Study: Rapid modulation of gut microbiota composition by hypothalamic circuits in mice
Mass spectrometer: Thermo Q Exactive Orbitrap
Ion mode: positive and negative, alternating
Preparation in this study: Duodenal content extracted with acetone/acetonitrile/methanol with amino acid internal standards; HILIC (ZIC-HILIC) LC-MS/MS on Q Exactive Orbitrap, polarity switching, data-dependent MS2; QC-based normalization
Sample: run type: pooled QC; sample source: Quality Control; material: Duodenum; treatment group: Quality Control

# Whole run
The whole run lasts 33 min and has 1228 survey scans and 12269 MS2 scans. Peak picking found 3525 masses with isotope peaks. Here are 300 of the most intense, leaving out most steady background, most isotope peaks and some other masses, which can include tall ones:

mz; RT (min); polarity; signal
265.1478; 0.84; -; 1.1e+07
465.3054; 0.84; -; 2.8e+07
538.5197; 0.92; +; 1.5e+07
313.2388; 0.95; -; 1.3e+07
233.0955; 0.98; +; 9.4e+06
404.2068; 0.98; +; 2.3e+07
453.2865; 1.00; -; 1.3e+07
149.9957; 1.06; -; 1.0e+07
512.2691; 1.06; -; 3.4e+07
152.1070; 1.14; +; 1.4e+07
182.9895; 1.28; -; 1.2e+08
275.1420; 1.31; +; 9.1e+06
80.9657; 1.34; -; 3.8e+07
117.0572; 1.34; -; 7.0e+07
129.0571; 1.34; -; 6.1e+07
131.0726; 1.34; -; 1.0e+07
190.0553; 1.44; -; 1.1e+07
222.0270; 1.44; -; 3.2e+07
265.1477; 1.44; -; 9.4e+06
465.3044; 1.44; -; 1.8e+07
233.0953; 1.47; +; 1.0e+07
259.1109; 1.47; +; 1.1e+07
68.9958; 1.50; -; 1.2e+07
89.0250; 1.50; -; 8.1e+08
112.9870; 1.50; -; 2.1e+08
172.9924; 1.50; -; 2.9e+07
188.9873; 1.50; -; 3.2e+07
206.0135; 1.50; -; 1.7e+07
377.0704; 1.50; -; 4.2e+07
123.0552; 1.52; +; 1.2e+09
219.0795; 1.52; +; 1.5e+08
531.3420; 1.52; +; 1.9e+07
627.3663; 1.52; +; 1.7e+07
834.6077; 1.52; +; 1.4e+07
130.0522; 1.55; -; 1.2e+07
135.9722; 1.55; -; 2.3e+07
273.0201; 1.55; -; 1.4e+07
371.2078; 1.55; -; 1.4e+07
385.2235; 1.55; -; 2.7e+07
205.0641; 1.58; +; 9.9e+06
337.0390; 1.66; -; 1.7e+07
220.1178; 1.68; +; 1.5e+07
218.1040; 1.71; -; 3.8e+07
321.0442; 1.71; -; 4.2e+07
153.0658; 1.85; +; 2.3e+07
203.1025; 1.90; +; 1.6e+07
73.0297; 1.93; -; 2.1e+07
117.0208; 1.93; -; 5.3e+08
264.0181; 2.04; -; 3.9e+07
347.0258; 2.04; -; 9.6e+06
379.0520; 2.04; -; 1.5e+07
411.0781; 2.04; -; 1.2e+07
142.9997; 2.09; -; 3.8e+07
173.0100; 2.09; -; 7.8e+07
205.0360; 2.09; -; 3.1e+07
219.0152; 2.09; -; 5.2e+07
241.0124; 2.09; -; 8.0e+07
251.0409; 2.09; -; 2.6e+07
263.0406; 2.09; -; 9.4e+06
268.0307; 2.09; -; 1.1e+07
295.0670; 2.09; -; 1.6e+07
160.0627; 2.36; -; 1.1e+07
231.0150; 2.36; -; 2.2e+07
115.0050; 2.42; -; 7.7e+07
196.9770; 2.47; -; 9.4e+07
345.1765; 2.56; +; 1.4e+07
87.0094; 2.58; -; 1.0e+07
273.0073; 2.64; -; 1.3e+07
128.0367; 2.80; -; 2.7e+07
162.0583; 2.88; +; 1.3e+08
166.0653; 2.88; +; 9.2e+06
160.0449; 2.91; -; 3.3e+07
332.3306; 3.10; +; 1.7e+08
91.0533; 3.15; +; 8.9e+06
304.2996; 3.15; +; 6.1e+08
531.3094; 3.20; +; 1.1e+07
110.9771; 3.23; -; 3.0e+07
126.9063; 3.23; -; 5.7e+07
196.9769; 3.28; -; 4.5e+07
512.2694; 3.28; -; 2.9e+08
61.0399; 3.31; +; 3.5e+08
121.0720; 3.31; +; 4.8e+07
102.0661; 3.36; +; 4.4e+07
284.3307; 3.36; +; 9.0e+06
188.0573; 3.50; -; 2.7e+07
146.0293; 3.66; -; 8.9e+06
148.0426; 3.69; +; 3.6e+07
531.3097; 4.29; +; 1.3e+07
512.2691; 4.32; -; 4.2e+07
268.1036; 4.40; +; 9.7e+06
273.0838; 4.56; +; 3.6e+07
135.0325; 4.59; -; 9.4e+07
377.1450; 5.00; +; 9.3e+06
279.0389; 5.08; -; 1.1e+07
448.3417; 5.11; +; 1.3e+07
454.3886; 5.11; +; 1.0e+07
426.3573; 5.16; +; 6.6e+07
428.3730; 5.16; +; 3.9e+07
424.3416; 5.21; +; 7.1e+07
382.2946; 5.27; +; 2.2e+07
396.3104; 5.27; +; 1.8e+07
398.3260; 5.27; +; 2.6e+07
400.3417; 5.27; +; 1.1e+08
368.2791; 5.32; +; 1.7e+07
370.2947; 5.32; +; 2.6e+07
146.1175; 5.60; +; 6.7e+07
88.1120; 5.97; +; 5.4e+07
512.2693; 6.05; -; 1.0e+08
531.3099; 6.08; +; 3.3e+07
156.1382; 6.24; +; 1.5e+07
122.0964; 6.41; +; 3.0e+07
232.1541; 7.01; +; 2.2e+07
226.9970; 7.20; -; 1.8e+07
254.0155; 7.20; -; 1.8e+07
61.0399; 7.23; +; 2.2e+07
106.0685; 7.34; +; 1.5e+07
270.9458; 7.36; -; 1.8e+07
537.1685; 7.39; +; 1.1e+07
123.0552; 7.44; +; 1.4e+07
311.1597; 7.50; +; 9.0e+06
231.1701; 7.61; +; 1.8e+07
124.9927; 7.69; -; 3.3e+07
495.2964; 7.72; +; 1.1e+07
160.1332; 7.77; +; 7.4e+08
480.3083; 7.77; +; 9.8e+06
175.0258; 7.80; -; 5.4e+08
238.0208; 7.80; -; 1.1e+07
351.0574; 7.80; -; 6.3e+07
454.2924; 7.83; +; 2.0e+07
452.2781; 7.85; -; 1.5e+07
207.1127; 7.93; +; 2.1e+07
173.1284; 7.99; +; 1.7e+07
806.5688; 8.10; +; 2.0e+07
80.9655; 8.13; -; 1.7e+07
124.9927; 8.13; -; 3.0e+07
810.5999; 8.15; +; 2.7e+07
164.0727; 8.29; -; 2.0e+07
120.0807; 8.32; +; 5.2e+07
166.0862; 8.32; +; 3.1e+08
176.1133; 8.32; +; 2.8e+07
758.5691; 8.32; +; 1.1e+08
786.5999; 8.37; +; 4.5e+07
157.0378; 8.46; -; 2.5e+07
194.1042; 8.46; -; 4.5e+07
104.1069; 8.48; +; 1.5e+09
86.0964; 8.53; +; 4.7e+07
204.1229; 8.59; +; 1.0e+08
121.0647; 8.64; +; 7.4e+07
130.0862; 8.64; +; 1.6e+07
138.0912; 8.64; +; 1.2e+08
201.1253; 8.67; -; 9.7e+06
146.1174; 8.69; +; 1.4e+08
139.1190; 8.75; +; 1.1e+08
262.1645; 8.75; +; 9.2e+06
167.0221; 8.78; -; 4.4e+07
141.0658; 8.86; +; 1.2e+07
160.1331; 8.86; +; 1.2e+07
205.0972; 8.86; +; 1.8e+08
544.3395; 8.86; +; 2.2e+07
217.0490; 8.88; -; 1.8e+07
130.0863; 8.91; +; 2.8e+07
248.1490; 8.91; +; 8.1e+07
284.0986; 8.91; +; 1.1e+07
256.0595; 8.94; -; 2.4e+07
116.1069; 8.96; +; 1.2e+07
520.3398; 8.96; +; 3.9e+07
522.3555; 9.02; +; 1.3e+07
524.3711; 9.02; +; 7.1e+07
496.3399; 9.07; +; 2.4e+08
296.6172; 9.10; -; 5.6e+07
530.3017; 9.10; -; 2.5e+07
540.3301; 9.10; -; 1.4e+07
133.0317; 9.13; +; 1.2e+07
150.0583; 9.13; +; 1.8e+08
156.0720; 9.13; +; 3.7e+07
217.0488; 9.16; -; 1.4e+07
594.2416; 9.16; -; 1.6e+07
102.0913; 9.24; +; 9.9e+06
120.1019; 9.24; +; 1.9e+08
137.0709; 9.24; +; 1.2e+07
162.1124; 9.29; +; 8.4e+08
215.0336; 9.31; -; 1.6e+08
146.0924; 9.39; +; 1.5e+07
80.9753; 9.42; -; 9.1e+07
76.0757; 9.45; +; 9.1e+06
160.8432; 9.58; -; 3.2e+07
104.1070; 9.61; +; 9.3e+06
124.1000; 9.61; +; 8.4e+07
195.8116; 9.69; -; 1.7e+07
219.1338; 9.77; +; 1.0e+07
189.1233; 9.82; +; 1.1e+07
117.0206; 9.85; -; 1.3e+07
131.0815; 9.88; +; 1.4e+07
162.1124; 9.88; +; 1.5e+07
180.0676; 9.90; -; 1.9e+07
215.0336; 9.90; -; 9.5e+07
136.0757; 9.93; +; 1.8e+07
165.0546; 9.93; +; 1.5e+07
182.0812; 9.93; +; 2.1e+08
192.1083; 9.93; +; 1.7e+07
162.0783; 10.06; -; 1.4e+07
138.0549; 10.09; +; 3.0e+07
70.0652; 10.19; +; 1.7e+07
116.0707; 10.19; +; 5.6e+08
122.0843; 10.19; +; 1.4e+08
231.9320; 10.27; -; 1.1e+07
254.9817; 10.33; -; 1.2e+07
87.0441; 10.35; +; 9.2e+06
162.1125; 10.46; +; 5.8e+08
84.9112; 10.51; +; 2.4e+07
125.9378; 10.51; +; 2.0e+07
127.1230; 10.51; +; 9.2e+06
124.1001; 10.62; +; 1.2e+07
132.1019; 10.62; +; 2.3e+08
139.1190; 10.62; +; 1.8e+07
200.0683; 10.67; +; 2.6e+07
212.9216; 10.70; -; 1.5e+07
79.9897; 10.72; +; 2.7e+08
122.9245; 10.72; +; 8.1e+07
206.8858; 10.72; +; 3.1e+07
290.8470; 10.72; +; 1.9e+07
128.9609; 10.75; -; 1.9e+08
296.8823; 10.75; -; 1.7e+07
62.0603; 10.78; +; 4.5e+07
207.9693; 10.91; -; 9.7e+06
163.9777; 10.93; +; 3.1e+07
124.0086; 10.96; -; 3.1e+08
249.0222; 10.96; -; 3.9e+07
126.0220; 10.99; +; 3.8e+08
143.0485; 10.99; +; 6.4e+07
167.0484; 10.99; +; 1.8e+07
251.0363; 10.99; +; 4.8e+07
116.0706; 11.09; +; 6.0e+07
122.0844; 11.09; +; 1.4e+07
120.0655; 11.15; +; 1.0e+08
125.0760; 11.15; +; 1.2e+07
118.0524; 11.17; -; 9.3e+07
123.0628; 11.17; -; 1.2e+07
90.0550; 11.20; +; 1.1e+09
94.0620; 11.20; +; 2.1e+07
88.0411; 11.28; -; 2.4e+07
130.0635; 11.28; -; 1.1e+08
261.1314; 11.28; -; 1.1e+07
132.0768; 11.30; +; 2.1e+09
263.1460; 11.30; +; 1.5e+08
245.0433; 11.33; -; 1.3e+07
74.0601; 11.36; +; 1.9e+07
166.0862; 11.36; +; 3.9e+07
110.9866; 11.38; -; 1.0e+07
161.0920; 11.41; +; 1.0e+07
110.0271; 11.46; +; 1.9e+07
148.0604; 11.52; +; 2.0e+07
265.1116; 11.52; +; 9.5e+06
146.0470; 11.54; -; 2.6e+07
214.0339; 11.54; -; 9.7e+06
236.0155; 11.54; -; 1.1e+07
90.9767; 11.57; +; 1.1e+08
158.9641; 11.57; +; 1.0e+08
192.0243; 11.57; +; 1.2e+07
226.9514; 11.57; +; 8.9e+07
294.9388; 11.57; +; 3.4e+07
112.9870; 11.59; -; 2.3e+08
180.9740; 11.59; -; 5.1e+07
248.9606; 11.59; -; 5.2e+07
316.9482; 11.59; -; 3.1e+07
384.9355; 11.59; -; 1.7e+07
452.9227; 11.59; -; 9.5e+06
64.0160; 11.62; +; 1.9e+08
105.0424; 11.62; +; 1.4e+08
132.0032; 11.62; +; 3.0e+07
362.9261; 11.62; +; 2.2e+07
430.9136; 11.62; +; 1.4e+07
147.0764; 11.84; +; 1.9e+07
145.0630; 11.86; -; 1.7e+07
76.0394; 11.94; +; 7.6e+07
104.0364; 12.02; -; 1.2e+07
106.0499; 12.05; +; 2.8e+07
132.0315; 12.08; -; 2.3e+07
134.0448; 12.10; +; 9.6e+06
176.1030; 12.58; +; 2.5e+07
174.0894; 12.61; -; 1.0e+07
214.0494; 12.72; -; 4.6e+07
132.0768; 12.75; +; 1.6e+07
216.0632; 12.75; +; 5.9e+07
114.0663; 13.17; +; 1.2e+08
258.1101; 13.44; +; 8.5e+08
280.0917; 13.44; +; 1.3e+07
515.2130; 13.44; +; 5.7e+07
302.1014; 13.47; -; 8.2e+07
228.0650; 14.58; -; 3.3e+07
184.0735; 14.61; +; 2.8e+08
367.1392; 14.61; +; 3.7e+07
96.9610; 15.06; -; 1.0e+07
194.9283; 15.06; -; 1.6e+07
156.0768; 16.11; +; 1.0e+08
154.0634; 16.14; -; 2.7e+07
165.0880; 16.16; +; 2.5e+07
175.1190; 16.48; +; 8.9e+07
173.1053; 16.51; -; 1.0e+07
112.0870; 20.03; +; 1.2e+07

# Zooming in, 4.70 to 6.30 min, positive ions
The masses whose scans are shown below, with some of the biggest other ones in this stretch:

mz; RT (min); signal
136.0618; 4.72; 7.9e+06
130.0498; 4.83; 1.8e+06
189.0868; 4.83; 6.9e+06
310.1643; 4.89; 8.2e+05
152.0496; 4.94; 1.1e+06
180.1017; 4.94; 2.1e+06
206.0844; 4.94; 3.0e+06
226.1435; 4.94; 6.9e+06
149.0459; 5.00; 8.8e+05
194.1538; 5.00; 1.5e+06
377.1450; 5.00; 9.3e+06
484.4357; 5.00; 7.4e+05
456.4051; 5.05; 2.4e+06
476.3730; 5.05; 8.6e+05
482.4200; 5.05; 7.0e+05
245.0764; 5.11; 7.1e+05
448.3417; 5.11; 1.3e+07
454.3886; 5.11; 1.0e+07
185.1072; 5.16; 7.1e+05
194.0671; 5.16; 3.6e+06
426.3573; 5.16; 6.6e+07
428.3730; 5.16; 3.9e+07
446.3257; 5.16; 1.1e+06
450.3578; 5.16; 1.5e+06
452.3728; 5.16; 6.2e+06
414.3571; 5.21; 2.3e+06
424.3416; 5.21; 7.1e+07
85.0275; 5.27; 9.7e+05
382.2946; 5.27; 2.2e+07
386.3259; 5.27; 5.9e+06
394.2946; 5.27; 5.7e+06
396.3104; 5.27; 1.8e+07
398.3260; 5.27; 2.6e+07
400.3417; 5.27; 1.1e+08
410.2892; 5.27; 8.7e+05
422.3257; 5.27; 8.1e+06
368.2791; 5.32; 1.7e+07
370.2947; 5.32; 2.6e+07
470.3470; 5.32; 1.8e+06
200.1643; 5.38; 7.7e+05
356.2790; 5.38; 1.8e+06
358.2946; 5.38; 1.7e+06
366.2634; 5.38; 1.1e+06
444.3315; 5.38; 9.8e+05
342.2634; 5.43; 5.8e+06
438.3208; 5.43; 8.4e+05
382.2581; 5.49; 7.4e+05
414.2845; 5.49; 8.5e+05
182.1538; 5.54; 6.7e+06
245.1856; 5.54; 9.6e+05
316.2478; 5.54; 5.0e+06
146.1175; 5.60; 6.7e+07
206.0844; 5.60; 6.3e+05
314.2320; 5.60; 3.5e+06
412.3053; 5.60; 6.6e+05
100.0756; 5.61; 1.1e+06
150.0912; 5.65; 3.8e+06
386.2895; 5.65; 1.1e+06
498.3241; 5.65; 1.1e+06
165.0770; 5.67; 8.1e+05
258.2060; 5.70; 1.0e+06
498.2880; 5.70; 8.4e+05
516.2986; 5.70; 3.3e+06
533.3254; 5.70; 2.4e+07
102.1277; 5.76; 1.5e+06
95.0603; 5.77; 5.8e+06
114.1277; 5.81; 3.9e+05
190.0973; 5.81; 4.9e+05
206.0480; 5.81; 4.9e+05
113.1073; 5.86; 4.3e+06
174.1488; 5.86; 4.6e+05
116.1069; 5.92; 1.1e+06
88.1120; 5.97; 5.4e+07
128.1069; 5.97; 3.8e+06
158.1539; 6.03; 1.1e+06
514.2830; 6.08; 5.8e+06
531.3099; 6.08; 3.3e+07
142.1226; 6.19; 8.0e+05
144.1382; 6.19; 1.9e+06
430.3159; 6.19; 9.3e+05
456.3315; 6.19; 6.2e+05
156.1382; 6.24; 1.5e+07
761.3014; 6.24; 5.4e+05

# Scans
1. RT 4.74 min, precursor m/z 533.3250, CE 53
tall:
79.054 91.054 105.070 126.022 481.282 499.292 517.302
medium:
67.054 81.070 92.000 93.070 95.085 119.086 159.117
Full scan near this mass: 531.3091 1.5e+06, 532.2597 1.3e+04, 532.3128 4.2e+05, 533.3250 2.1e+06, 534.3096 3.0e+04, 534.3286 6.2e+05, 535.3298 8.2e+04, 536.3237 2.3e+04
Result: Best ion formula, uncertain: C26H49N2O7S+. Estimated probability 0.71.
Candidates for C26H45NO7S [M+NH4]+, with the chance of each: taurohyocholic acid, CC(CCC(=O)NCCS(=O)(=O)O)C1CCC2C3C(O)C(O)C4CC(O)CCC4(C)C3CCC12C (8%); Taurocholic acid, CC(CCC(=O)NCCS(=O)(=O)O)C1CCC2C3C(O)CC4CC(O)CCC4(C)C3CC(O)C12C (5%); something else (87%)
Peak formulas, by exact mass: m/z 159.117 C12H15+; m/z 126.022 C2H8NO3S+; m/z 119.086 C9H11+; m/z 105.070 C8H9+; m/z 95.085 C7H11+; m/z 93.070 C7H9+; m/z 92.000 C4N2O+•; m/z 91.054 C7H7+; m/z 81.070 C6H9+; m/z 79.054 C6H7+; m/z 67.054 C5H7+

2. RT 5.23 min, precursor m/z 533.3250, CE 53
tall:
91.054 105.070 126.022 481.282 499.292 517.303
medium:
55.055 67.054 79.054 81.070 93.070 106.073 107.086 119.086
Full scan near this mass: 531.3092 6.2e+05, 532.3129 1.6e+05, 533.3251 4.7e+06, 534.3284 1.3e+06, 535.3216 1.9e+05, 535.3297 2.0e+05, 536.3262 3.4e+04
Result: Best ion formula, uncertain: C26H49N2O7S+. Estimated probability 0.71.
Peak formulas, by exact mass: m/z 126.022 C2H8NO3S+; m/z 119.086 C9H11+; m/z 107.086 C8H11+; m/z 105.070 C8H9+; m/z 93.070 C7H9+; m/z 91.054 C7H7+; m/z 81.070 C6H9+; m/z 79.054 C6H7+; m/z 67.054 C5H7+; m/z 55.055 C4H7+

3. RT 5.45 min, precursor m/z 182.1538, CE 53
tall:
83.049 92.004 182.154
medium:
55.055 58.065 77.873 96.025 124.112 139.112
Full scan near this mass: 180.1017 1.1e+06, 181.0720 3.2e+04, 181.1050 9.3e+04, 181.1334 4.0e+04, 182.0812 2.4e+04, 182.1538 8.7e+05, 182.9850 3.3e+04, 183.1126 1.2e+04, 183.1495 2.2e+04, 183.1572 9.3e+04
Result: The ion is C11H20NO+. Estimated probability 0.99.
Candidates for C11H20NO [M]+, with the chance of each: CC(C)=CC(=O)C1CCC[N+]1(C)C (in silico) (10%); something else (90%)
Peak formulas, by exact mass: m/z 182.154 precursor; m/z 139.112 C9H15O+ (loss of C2H5N); m/z 124.112 C8H14N+ (loss of C3H6O); m/z 83.049 C5H7O+ (loss of C6H13N); m/z 58.065 C3H8N+; m/z 55.055 C4H7+

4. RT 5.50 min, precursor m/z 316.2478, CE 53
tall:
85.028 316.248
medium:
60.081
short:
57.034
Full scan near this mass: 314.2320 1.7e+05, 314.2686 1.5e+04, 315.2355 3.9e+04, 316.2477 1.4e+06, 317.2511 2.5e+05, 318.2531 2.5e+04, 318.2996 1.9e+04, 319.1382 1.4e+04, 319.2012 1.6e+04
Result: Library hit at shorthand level: CAR 10:0 | C17H33NO4 | [M+H]+. Compound class: acylcarnitine.
Peak formulas, by exact mass: m/z 316.248 precursor; m/z 85.028 C4H5O2+; m/z 60.081 C3H10N+; m/z 57.034 C3H5O+

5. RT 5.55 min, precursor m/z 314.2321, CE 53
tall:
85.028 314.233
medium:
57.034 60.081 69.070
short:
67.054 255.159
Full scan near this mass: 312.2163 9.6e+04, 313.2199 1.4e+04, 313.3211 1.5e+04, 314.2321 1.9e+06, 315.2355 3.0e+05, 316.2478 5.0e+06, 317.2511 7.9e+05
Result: CAR 10:1, C17H31NO4, [M+H]+; acylcarnitine by its class-specific fragments. The chain is known only by its carbons and double bonds.
Peak formulas, by exact mass: m/z 314.233 precursor; m/z 85.028 C4H5O2+; m/z 69.070 C5H9+; m/z 60.081 C3H10N+; m/z 57.034 C3H5O+

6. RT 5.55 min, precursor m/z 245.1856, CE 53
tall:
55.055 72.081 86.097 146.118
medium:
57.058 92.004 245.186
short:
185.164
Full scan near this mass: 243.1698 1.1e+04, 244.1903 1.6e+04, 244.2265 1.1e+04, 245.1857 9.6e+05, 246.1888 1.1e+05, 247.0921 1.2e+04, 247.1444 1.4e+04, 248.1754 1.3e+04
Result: Likely formula C12H24N2O3 ([M+H]+, ion C12H25N2O3+). Estimated probability 0.97. Likely class: Carboxylic acids and derivatives.
Peak formulas, by exact mass: m/z 245.186 precursor; m/z 146.118 C7H16NO2+ (loss of C5H9NO); m/z 86.097 C5H12N+; m/z 72.081 C4H10N+; m/z 55.055 C4H7+

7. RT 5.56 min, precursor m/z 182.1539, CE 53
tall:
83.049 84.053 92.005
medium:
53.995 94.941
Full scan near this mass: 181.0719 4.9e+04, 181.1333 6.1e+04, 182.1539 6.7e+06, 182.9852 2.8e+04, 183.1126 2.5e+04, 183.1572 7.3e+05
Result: Best ion formula, uncertain: C11H20NO+. Much of the strong signal is not assigned to this ion.

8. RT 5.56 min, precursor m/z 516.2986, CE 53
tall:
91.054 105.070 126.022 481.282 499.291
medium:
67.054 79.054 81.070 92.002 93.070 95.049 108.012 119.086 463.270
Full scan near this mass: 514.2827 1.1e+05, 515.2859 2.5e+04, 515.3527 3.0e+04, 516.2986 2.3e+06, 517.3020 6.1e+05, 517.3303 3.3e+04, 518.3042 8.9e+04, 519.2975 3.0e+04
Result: The ion is C26H46NO7S+. Estimated probability 0.92. Likely class: Steroids and steroid derivatives.
Peak formulas, by exact mass: m/z 126.022 C2H8NO3S+; m/z 119.086 C9H11+; m/z 108.012 C2H6NO2S+; m/z 105.070 C8H9+; m/z 95.049 C6H7O+; m/z 93.070 C7H9+; m/z 91.054 C7H7+; m/z 81.070 C6H9+; m/z 79.054 C6H7+; m/z 67.054 C5H7+

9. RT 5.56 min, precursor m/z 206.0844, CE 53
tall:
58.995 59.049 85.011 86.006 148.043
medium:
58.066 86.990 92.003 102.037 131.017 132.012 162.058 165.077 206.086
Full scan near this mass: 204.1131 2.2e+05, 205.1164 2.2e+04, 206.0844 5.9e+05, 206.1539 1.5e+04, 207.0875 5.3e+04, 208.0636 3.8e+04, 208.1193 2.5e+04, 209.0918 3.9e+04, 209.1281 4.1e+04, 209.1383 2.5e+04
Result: Likely formula C8H15NO3S ([M+H]+, ion C8H16NO3S+). Estimated probability 0.90. Likely class: Carboxylic acids and derivatives.
Candidates for C8H15NO3S [M+H]+, with the chance of each: CC(=O)CC(C)NC(CS)C(=O)O (22%); CC(O)C(C)C1NC(C(=O)O)CS1 (in silico) (6%); something else (72%)
Peak formulas, by exact mass: m/z 206.086 precursor; m/z 162.058 C6H12NO2S+ (loss of C2H4O); m/z 148.043 C5H10NO2S+ (loss of C3H6O); m/z 132.012 C4H6NO2S+ (loss of C4H10O); m/z 131.017 C5H7O2S+ (loss of C3H9NO); m/z 102.037 C4H8NS+; m/z 86.990 C3H3OS+; m/z 86.006 C3H4NS+; m/z 85.011 C4H5S+; m/z 59.049 C3H7O+; m/z 58.995 C2H3S+; m/z 58.066 C3H8N+

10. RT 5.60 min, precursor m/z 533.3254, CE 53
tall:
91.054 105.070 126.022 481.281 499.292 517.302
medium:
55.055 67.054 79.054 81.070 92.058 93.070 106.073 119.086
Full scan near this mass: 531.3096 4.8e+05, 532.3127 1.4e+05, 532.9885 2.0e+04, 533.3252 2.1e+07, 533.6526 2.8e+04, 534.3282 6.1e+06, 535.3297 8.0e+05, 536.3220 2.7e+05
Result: Best ion formula, uncertain: C26H49N2O7S+. Estimated probability 0.71.
Peak formulas, by exact mass: m/z 126.022 C2H8NO3S+; m/z 119.086 C9H11+; m/z 105.070 C8H9+; m/z 93.070 C7H9+; m/z 91.054 C7H7+; m/z 81.070 C6H9+; m/z 79.054 C6H7+; m/z 67.054 C5H7+; m/z 55.055 C4H7+

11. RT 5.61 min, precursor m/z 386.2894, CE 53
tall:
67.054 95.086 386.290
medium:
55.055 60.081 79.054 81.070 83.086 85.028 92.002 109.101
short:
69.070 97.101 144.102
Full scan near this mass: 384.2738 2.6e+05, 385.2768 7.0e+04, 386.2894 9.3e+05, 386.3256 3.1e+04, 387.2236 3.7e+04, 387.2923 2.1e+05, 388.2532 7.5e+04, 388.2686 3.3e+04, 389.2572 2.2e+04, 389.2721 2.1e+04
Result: The ion is C21H40NO5+. Estimated probability 1.00.
Peak formulas, by exact mass: m/z 386.290 precursor; m/z 144.102 C7H14NO2+; m/z 109.101 C8H13+; m/z 97.101 C7H13+; m/z 95.086 C7H11+; m/z 85.028 C4H5O2+; m/z 83.086 C6H11+; m/z 81.070 C6H9+; m/z 79.054 C6H7+; m/z 69.070 C5H9+; m/z 67.054 C5H7+; m/z 60.081 C3H10N+; m/z 55.055 C4H7+

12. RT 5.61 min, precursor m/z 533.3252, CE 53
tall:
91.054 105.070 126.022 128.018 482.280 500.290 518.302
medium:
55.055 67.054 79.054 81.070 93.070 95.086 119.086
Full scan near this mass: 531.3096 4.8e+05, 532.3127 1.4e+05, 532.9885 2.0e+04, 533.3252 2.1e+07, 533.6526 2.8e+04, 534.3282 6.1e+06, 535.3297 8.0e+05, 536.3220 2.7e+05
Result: Best ion formula, uncertain: C26H49N2O7S+. Estimated probability 0.53.
Peak formulas, by exact mass: m/z 518.302 C25H46N2O7S+•; m/z 126.022 C2H8NO3S+; m/z 119.086 C9H11+; m/z 105.070 C8H9+; m/z 95.086 C7H11+; m/z 93.070 C7H9+; m/z 91.054 C7H7+; m/z 81.070 C6H9+; m/z 79.054 C6H7+; m/z 67.054 C5H7+; m/z 55.055 C4H7+

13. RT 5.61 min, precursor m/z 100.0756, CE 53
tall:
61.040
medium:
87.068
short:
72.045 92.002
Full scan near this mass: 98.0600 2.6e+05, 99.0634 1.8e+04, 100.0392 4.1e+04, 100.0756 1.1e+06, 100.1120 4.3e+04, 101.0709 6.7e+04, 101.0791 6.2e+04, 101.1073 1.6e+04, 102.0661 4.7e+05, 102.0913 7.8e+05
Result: Likely formula C5H9NO ([M+H]+, ion C5H10NO+). Much of the strong signal is not assigned to this ion.

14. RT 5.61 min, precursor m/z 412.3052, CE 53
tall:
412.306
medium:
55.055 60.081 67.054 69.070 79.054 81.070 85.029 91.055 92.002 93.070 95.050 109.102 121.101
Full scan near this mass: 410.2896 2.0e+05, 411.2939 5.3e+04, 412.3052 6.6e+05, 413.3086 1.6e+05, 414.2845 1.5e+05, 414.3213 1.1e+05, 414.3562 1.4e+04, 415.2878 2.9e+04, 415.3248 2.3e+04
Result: Tentatively the lipid CAR 16:2;O (C23H41NO5, [M+H]+). Estimated probability 0.85.
Peak formulas, by exact mass: m/z 412.306 precursor; m/z 121.101 C9H13+; m/z 109.102 C8H13+; m/z 95.050 C6H7O+; m/z 93.070 C7H9+; m/z 91.055 C7H7+; m/z 85.029 C4H5O2+; m/z 81.070 C6H9+; m/z 79.054 C6H7+; m/z 69.070 C5H9+; m/z 67.054 C5H7+; m/z 60.081 C3H10N+; m/z 55.055 C4H7+

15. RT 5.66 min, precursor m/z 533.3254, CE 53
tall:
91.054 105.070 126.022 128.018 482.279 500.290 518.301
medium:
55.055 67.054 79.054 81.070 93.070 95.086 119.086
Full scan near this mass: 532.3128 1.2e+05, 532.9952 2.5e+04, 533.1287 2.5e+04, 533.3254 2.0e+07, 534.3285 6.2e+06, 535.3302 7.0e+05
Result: Best ion formula, uncertain: C26H49N2O7S+. Estimated probability 0.53.
Peak formulas, by exact mass: m/z 518.301 C25H46N2O7S+•; m/z 126.022 C2H8NO3S+; m/z 119.086 C9H11+; m/z 105.070 C8H9+; m/z 95.086 C7H11+; m/z 93.070 C7H9+; m/z 91.054 C7H7+; m/z 81.070 C6H9+; m/z 79.054 C6H7+; m/z 67.054 C5H7+; m/z 55.055 C4H7+

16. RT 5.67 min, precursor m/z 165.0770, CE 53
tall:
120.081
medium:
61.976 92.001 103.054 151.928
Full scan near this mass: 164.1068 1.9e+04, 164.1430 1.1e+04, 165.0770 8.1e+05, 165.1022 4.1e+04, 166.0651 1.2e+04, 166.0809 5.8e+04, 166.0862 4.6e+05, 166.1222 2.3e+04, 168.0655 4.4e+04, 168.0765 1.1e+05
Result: The ion is C7H9N4O+. This scan alone may not settle the call. Much of the strong signal is not assigned to this ion.

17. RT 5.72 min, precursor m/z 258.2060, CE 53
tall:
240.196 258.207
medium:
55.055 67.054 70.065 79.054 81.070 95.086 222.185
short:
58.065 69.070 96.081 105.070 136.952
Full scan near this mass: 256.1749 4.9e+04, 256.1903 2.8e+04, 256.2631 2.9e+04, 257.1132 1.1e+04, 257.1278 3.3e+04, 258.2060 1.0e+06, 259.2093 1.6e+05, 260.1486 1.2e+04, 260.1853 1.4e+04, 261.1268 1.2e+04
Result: Likely formula C14H27NO3 ([M+H]+, ion C14H28NO3+). Estimated probability 0.98.
Candidates for C14H27NO3 [M+H]+, with the chance of each: CC1NC(CCCCCCCC(=O)O)CCC1O (46%); something else (54%)
Peak formulas, by exact mass: m/z 258.207 precursor; m/z 240.196 C14H26NO2+ (loss of H2O); m/z 222.185 C14H24NO+ (loss of 2 H2O); m/z 105.070 C8H9+; m/z 96.081 C6H10N+; m/z 95.086 C7H11+; m/z 81.070 C6H9+; m/z 79.054 C6H7+; m/z 70.065 C4H8N+; m/z 69.070 C5H9+; m/z 67.054 C5H7+; m/z 58.065 C3H8N+; m/z 55.055 C4H7+

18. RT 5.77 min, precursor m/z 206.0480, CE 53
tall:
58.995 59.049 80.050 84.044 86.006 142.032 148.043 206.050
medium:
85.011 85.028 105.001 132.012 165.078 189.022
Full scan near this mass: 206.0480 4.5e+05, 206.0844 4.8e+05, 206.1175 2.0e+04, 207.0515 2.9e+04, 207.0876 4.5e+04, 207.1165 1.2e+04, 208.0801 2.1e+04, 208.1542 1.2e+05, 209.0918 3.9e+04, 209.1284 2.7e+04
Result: Likely formula C7H11NO4S ([M+H]+, ion C7H12NO4S+). Estimated probability 0.91. Likely class: Carboxylic acids and derivatives.
Candidates for C7H11NO4S [M+H]+, with the chance of each: CC(C(=O)O)C1NC(C(=O)O)CS1 (in silico) (12%); something else (88%)
Peak formulas, by exact mass: m/z 206.050 precursor; m/z 189.022 C7H9O4S+ (loss of NH3); m/z 148.043 C5H10NO2S+ (loss of C2H2O2); m/z 142.032 C6H8NOS+ (loss of CH2O2 + H2O); m/z 132.012 C4H6NO2S+ (loss of C3H6O2); m/z 105.001 C3H5O2S+; m/z 86.006 C3H4NS+; m/z 85.028 C4H5O2+; m/z 85.011 C4H5S+; m/z 84.044 C4H6NO+; m/z 80.050 C5H6N+; m/z 59.049 C3H7O+; m/z 58.995 C2H3S+

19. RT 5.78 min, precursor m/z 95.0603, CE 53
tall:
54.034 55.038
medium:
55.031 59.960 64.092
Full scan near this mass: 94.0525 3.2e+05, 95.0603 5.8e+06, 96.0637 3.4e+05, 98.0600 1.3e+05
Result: The ion is C5H7N2+. Much of the strong signal is not assigned to this ion.

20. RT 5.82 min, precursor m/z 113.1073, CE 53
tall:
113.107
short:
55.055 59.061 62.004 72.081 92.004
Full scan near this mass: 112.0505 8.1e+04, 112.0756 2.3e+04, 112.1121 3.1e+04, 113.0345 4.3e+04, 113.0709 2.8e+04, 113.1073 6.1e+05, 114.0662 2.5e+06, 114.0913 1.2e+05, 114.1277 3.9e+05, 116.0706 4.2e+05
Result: The ion is C6H13N2+. Estimated probability 1.00.
Peak formulas, by exact mass: m/z 113.107 precursor; m/z 72.081 C4H10N+ (loss of C2H3N); m/z 59.061 C2H7N2+ (loss of C4H6); m/z 55.055 C4H7+ (loss of C2H6N2)

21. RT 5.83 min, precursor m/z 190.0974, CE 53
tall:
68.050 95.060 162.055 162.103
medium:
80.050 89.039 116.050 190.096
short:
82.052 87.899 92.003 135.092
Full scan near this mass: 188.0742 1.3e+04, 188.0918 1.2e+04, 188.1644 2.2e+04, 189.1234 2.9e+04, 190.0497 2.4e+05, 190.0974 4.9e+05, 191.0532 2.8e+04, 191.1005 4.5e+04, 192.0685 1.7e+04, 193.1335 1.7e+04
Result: The ion is C10H12N3O+. Estimated probability 0.99.
Candidates for C10H11N3O [M+H]+, with the chance of each: O=Cc1cccn1CCc1cnc[nH]1 (in silico) (14%); O=Cc1ccn(CCc2cnc[nH]2)c1 (in silico) (4%); something else (82%)
Peak formulas, by exact mass: m/z 190.096 precursor; m/z 162.103 C9H12N3+ (loss of CO); m/z 135.092 C8H11N2+ (loss of C2HNO); m/z 116.050 C8H6N+ (loss of C2H6N2O); m/z 95.060 C5H7N2+ (loss of C5H5NO); m/z 89.039 C7H5+; m/z 80.050 C5H6N+; m/z 68.050 C4H6N+

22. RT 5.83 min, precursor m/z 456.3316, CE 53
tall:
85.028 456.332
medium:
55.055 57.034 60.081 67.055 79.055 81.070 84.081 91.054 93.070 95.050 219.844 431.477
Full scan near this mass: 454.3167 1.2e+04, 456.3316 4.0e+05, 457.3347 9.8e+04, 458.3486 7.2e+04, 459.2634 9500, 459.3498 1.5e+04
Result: Fragments are those of a acylcarnitine. Mass fits CAR 18:2;O2, C25H45NO6, as [M+H]+.
Peak formulas, by exact mass: m/z 456.332 precursor; m/z 95.050 C6H7O+; m/z 93.070 C7H9+; m/z 91.054 C7H7+; m/z 85.028 C4H5O2+; m/z 84.081 C5H10N+; m/z 81.070 C6H9+; m/z 79.055 C6H7+; m/z 67.055 C5H7+; m/z 60.081 C3H10N+; m/z 57.034 C3H5O+; m/z 55.055 C4H7+

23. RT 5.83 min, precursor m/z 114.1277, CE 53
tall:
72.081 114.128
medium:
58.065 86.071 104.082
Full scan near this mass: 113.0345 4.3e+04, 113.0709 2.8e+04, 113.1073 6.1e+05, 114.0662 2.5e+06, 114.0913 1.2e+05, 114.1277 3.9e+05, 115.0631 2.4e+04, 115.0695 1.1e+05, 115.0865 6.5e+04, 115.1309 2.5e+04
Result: The ion is C7H16N+. Estimated probability 0.99. Likely class: Organonitrogen compounds.
Peak formulas, by exact mass: m/z 114.128 precursor; m/z 72.081 C4H10N+ (loss of C3H6); m/z 58.065 C3H8N+ (loss of C4H8)

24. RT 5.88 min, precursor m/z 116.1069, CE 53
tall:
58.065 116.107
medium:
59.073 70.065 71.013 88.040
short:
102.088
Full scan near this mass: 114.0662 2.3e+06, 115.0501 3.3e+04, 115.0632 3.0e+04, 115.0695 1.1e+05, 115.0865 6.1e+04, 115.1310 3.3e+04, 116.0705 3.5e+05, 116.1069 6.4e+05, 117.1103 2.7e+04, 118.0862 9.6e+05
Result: The ion is C6H14NO+. Estimated probability 1.00.
Peak formulas, by exact mass: m/z 116.107 precursor; m/z 70.065 C4H8N+ (loss of C2H6O); m/z 58.065 C3H8N+ (loss of C3H6O)

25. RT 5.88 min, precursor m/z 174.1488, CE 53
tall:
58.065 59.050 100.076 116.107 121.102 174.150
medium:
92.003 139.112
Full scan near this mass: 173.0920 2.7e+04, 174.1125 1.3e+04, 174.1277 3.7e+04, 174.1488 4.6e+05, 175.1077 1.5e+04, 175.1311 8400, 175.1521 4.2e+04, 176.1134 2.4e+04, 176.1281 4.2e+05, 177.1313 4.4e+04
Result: The ion is C9H20NO2+. Estimated probability 0.99.
Peak formulas, by exact mass: m/z 174.150 precursor; m/z 139.112 C9H15O+ (loss of H2O + NH3); m/z 121.102 C9H13+ (loss of 2 H2O + NH3); m/z 116.107 C6H14NO+ (loss of C3H6O); m/z 100.076 C5H10NO+ (loss of C4H10O); m/z 59.050 C3H7O+; m/z 58.065 C3H8N+

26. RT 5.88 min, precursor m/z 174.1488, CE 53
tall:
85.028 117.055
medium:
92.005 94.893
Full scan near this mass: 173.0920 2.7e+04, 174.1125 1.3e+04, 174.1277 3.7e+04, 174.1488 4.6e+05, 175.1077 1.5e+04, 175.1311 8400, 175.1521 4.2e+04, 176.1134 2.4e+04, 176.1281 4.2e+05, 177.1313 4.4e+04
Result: The ion is C9H20NO2+. This scan alone may not settle the call. Much of the strong signal is not assigned to this ion.

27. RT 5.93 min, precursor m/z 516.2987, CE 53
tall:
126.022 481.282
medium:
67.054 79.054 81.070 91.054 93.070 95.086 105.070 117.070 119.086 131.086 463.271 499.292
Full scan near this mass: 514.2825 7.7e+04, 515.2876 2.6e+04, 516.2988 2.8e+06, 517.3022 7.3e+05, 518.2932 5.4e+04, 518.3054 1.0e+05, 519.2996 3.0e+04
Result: The ion is C26H46NO7S+. Estimated probability 0.92. Likely class: Steroids and steroid derivatives.
Peak formulas, by exact mass: m/z 131.086 C10H11+; m/z 126.022 C2H8NO3S+; m/z 119.086 C9H11+; m/z 117.070 C9H9+; m/z 105.070 C8H9+; m/z 95.086 C7H11+; m/z 93.070 C7H9+; m/z 91.054 C7H7+; m/z 81.070 C6H9+; m/z 79.054 C6H7+; m/z 67.054 C5H7+

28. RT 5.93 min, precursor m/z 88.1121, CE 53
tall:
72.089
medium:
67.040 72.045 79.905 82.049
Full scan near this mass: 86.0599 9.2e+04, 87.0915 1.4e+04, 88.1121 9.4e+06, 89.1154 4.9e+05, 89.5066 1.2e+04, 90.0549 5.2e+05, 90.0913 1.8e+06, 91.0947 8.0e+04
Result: Best ion formula, uncertain: C5H14N+. Much of the strong signal is not assigned to this ion.

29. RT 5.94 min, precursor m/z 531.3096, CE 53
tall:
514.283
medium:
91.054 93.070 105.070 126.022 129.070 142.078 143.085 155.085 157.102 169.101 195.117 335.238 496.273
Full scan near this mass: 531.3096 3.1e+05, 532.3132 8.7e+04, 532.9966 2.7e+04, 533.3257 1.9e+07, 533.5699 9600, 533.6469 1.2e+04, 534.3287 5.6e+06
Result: Best ion formula, uncertain: C26H47N2O7S+. Another ion of the same compound would help confirm this. Estimated probability 0.74.
Peak formulas, by exact mass: m/z 514.283 C26H44NO7S+ (loss of NH3); m/z 496.273 C26H42NO6S+ (loss of H2O + NH3); m/z 335.238 C24H31O+; m/z 169.101 C13H13+; m/z 157.102 C12H13+; m/z 155.085 C12H11+; m/z 143.085 C11H11+; m/z 142.078 C11H10+•; m/z 129.070 C10H9+; m/z 126.022 C2H8NO3S+; m/z 105.070 C8H9+; m/z 93.070 C7H9+; m/z 91.054 C7H7+

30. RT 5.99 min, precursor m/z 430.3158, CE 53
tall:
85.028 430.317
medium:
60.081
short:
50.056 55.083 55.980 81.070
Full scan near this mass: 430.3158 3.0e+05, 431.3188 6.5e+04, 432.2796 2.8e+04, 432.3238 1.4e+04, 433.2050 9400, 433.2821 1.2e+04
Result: acylcarnitine; CAR 16:1;O2; C23H43NO6; [M+H]+.
Peak formulas, by exact mass: m/z 430.317 precursor; m/z 85.028 C4H5O2+; m/z 81.070 C6H9+; m/z 60.081 C3H10N+

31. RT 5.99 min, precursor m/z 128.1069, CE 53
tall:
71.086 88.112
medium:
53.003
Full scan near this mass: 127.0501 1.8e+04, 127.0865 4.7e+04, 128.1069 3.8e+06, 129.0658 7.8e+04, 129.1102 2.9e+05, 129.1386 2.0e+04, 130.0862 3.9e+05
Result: The ion is C7H14NO+. Estimated probability 0.96.
Peak formulas, by exact mass: m/z 71.086 C5H11+ (loss of C2H3NO); m/z 53.003 C3HO+

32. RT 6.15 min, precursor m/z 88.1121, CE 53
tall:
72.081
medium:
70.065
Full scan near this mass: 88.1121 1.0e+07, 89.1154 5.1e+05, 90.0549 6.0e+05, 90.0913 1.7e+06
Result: The ion is C5H14N+. Estimated probability 0.99. Likely class: Organonitrogen compounds.
Candidates for C5H13N [M+H]+, with the chance of each: N,N-Dimethylisopropylamine, CC(C)N(C)C (7%); N,N-dimethylpropan-1-amine, CCCN(C)C (4%); something else (89%)
Peak formulas, by exact mass: m/z 72.081 C4H10N+ (loss of CH4)

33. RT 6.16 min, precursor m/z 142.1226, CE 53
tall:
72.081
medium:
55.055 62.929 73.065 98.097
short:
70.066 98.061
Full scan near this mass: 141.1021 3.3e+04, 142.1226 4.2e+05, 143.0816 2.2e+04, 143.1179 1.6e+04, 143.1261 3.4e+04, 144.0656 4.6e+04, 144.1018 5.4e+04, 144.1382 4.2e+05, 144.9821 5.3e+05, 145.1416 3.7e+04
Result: The ion is C8H16NO+. Estimated probability 0.99.
Peak formulas, by exact mass: m/z 98.097 C6H12N+ (loss of C2H4O); m/z 98.061 C5H8NO+ (loss of C3H8); m/z 73.065 C4H9O+ (loss of C4H7N); m/z 72.081 C4H10N+ (loss of C4H6O); m/z 70.066 C4H8N+ (loss of C4H8O); m/z 55.055 C4H7+ (loss of C4H9NO)

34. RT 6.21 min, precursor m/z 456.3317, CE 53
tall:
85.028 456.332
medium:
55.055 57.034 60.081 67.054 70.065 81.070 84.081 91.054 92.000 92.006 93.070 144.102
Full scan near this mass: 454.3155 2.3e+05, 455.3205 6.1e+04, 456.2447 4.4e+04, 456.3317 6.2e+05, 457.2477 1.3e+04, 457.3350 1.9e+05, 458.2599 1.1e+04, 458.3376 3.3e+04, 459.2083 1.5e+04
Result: [M+H]+ of CAR 18:2;O2, C25H45NO6 (rule-based lipid annotation).
Peak formulas, by exact mass: m/z 456.332 precursor; m/z 144.102 C7H14NO2+; m/z 93.070 C7H9+; m/z 91.054 C7H7+; m/z 85.028 C4H5O2+; m/z 84.081 C5H10N+; m/z 81.070 C6H9+; m/z 70.065 C4H8N+; m/z 67.054 C5H7+; m/z 60.081 C3H10N+; m/z 57.034 C3H5O+; m/z 55.055 C4H7+

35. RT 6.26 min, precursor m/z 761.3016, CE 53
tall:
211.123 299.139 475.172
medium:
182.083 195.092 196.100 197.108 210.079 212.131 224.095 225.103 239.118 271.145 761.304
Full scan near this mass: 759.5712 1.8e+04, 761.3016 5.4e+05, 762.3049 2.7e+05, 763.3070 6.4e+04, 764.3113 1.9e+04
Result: Likely formula C39H44N4O12 ([M+H]+, ion C39H45N4O12+). Estimated probability 0.80. Likely class: Tetrapyrroles and derivatives.
Candidates for C39H44N4O12 [M+H]+, with the chance of each: Bilirubin glucuronide, C=CC1=C(C)C(=Cc2[nH]c(Cc3[nH]c(C=C4NC(=O)C(C)=C4C=C)c(C)c3CCC(=O)O)c(CCC(=O)OC3OC(C(=O)O)C(O)C(O)C3O)c2C)NC1=O (14%); mono(glucosyluronic acid)bilirubin, C=CC1=C(C)C(=Cc2[nH]c(Cc3[nH]c(C=C4NC(=O)C(C)=C4C=C)c(C)c3CCC(=O)OC3OC(C(=O)O)C(O)C(O)C3O)c(CCC(=O)O)c2C)NC1=O (5%); something else (81%)
Peak formulas, by exact mass: m/z 761.304 precursor; m/z 475.172 C23H27N2O9+; m/z 299.139 C17H19N2O3+; m/z 271.145 C16H19N2O2+; m/z 239.118 C15H15N2O+; m/z 225.103 C14H13N2O+; m/z 211.123 C14H15N2+; m/z 210.079 C13H10N2O+•; m/z 197.108 C13H13N2+; m/z 196.100 C13H12N2+•; m/z 195.092 C13H11N2+; m/z 182.083 C12H10N2+•

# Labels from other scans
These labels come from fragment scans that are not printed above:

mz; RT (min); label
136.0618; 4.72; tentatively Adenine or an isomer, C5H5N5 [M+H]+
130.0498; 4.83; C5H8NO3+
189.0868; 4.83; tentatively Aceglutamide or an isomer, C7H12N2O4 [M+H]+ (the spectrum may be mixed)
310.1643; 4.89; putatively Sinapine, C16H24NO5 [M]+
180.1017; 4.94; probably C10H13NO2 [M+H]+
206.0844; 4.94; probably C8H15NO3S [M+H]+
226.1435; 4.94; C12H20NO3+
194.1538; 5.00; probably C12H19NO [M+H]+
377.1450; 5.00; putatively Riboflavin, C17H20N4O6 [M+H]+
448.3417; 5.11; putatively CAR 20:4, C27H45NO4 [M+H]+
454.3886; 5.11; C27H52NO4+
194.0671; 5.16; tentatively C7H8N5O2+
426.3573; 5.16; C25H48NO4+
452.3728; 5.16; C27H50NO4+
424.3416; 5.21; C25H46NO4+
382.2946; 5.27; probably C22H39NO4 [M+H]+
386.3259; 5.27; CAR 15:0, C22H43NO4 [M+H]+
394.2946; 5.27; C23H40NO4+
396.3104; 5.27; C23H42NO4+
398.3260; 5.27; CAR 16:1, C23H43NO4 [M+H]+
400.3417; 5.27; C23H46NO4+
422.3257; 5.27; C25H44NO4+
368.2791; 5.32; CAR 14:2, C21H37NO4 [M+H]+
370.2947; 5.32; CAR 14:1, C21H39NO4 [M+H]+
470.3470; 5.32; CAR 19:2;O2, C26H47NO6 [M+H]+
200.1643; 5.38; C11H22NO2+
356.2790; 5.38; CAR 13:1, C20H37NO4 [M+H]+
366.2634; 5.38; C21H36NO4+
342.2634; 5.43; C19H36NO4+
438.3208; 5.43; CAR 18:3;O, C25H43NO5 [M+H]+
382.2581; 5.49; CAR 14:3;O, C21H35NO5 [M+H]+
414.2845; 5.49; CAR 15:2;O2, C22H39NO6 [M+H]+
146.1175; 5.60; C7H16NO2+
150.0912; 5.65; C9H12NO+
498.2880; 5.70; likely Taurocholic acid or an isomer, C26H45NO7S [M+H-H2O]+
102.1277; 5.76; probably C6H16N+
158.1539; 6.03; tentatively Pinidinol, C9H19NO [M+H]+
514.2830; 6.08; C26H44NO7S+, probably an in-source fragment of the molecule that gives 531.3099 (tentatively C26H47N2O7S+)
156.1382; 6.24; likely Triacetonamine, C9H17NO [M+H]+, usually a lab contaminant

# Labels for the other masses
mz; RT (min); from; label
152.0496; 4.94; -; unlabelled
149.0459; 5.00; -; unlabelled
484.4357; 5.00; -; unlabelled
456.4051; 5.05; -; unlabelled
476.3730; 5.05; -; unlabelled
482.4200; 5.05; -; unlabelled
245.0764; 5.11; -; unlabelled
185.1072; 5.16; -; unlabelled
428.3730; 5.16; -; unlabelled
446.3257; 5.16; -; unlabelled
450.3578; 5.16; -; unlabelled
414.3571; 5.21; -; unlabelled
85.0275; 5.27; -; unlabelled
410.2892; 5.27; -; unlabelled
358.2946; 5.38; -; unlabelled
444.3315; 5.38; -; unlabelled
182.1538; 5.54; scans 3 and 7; C11H20NO+
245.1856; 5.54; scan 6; probably C12H24N2O3 [M+H]+
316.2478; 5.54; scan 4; putatively CAR 10:0, C17H33NO4 [M+H]+
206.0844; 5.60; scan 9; probably C8H15NO3S [M+H]+
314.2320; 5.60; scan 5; CAR 10:1, C17H31NO4 [M+H]+
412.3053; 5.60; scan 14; tentatively CAR 16:2;O, C23H41NO5 [M+H]+
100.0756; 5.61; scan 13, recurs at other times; probably C5H9NO [M+H]+ (the spectrum may be mixed) (perhaps background, or a peak's tail)
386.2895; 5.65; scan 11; C21H40NO5+
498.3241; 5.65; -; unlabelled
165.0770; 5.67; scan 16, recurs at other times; probably C7H9N4O+ (the spectrum may be mixed) (perhaps background, or a peak's tail)
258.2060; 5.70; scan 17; probably C14H27NO3 [M+H]+
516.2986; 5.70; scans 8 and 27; C26H46NO7S+
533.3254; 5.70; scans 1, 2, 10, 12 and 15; tentatively C26H49N2O7S+
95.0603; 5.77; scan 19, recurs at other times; probably C5H7N2+ (the spectrum may be mixed) (perhaps background, or a peak's tail)
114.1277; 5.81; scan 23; C7H16N+
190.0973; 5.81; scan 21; C10H12N3O+
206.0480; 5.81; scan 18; probably C7H11NO4S [M+H]+
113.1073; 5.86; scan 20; C6H13N2+
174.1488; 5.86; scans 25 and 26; C9H20NO2+
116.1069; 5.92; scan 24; C6H14NO+
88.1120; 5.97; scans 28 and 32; tentatively C5H14N+ (the spectrum may be mixed)
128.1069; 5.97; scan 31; C7H14NO+
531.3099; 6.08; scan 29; tentatively C26H47N2O7S+
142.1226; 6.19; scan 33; C8H16NO+
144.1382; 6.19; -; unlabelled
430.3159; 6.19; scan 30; CAR 16:1;O2, C23H43NO6 [M+H]+
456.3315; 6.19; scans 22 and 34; CAR 18:2;O2, C25H45NO6 [M+H]+
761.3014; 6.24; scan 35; probably C39H44N4O12 [M+H]+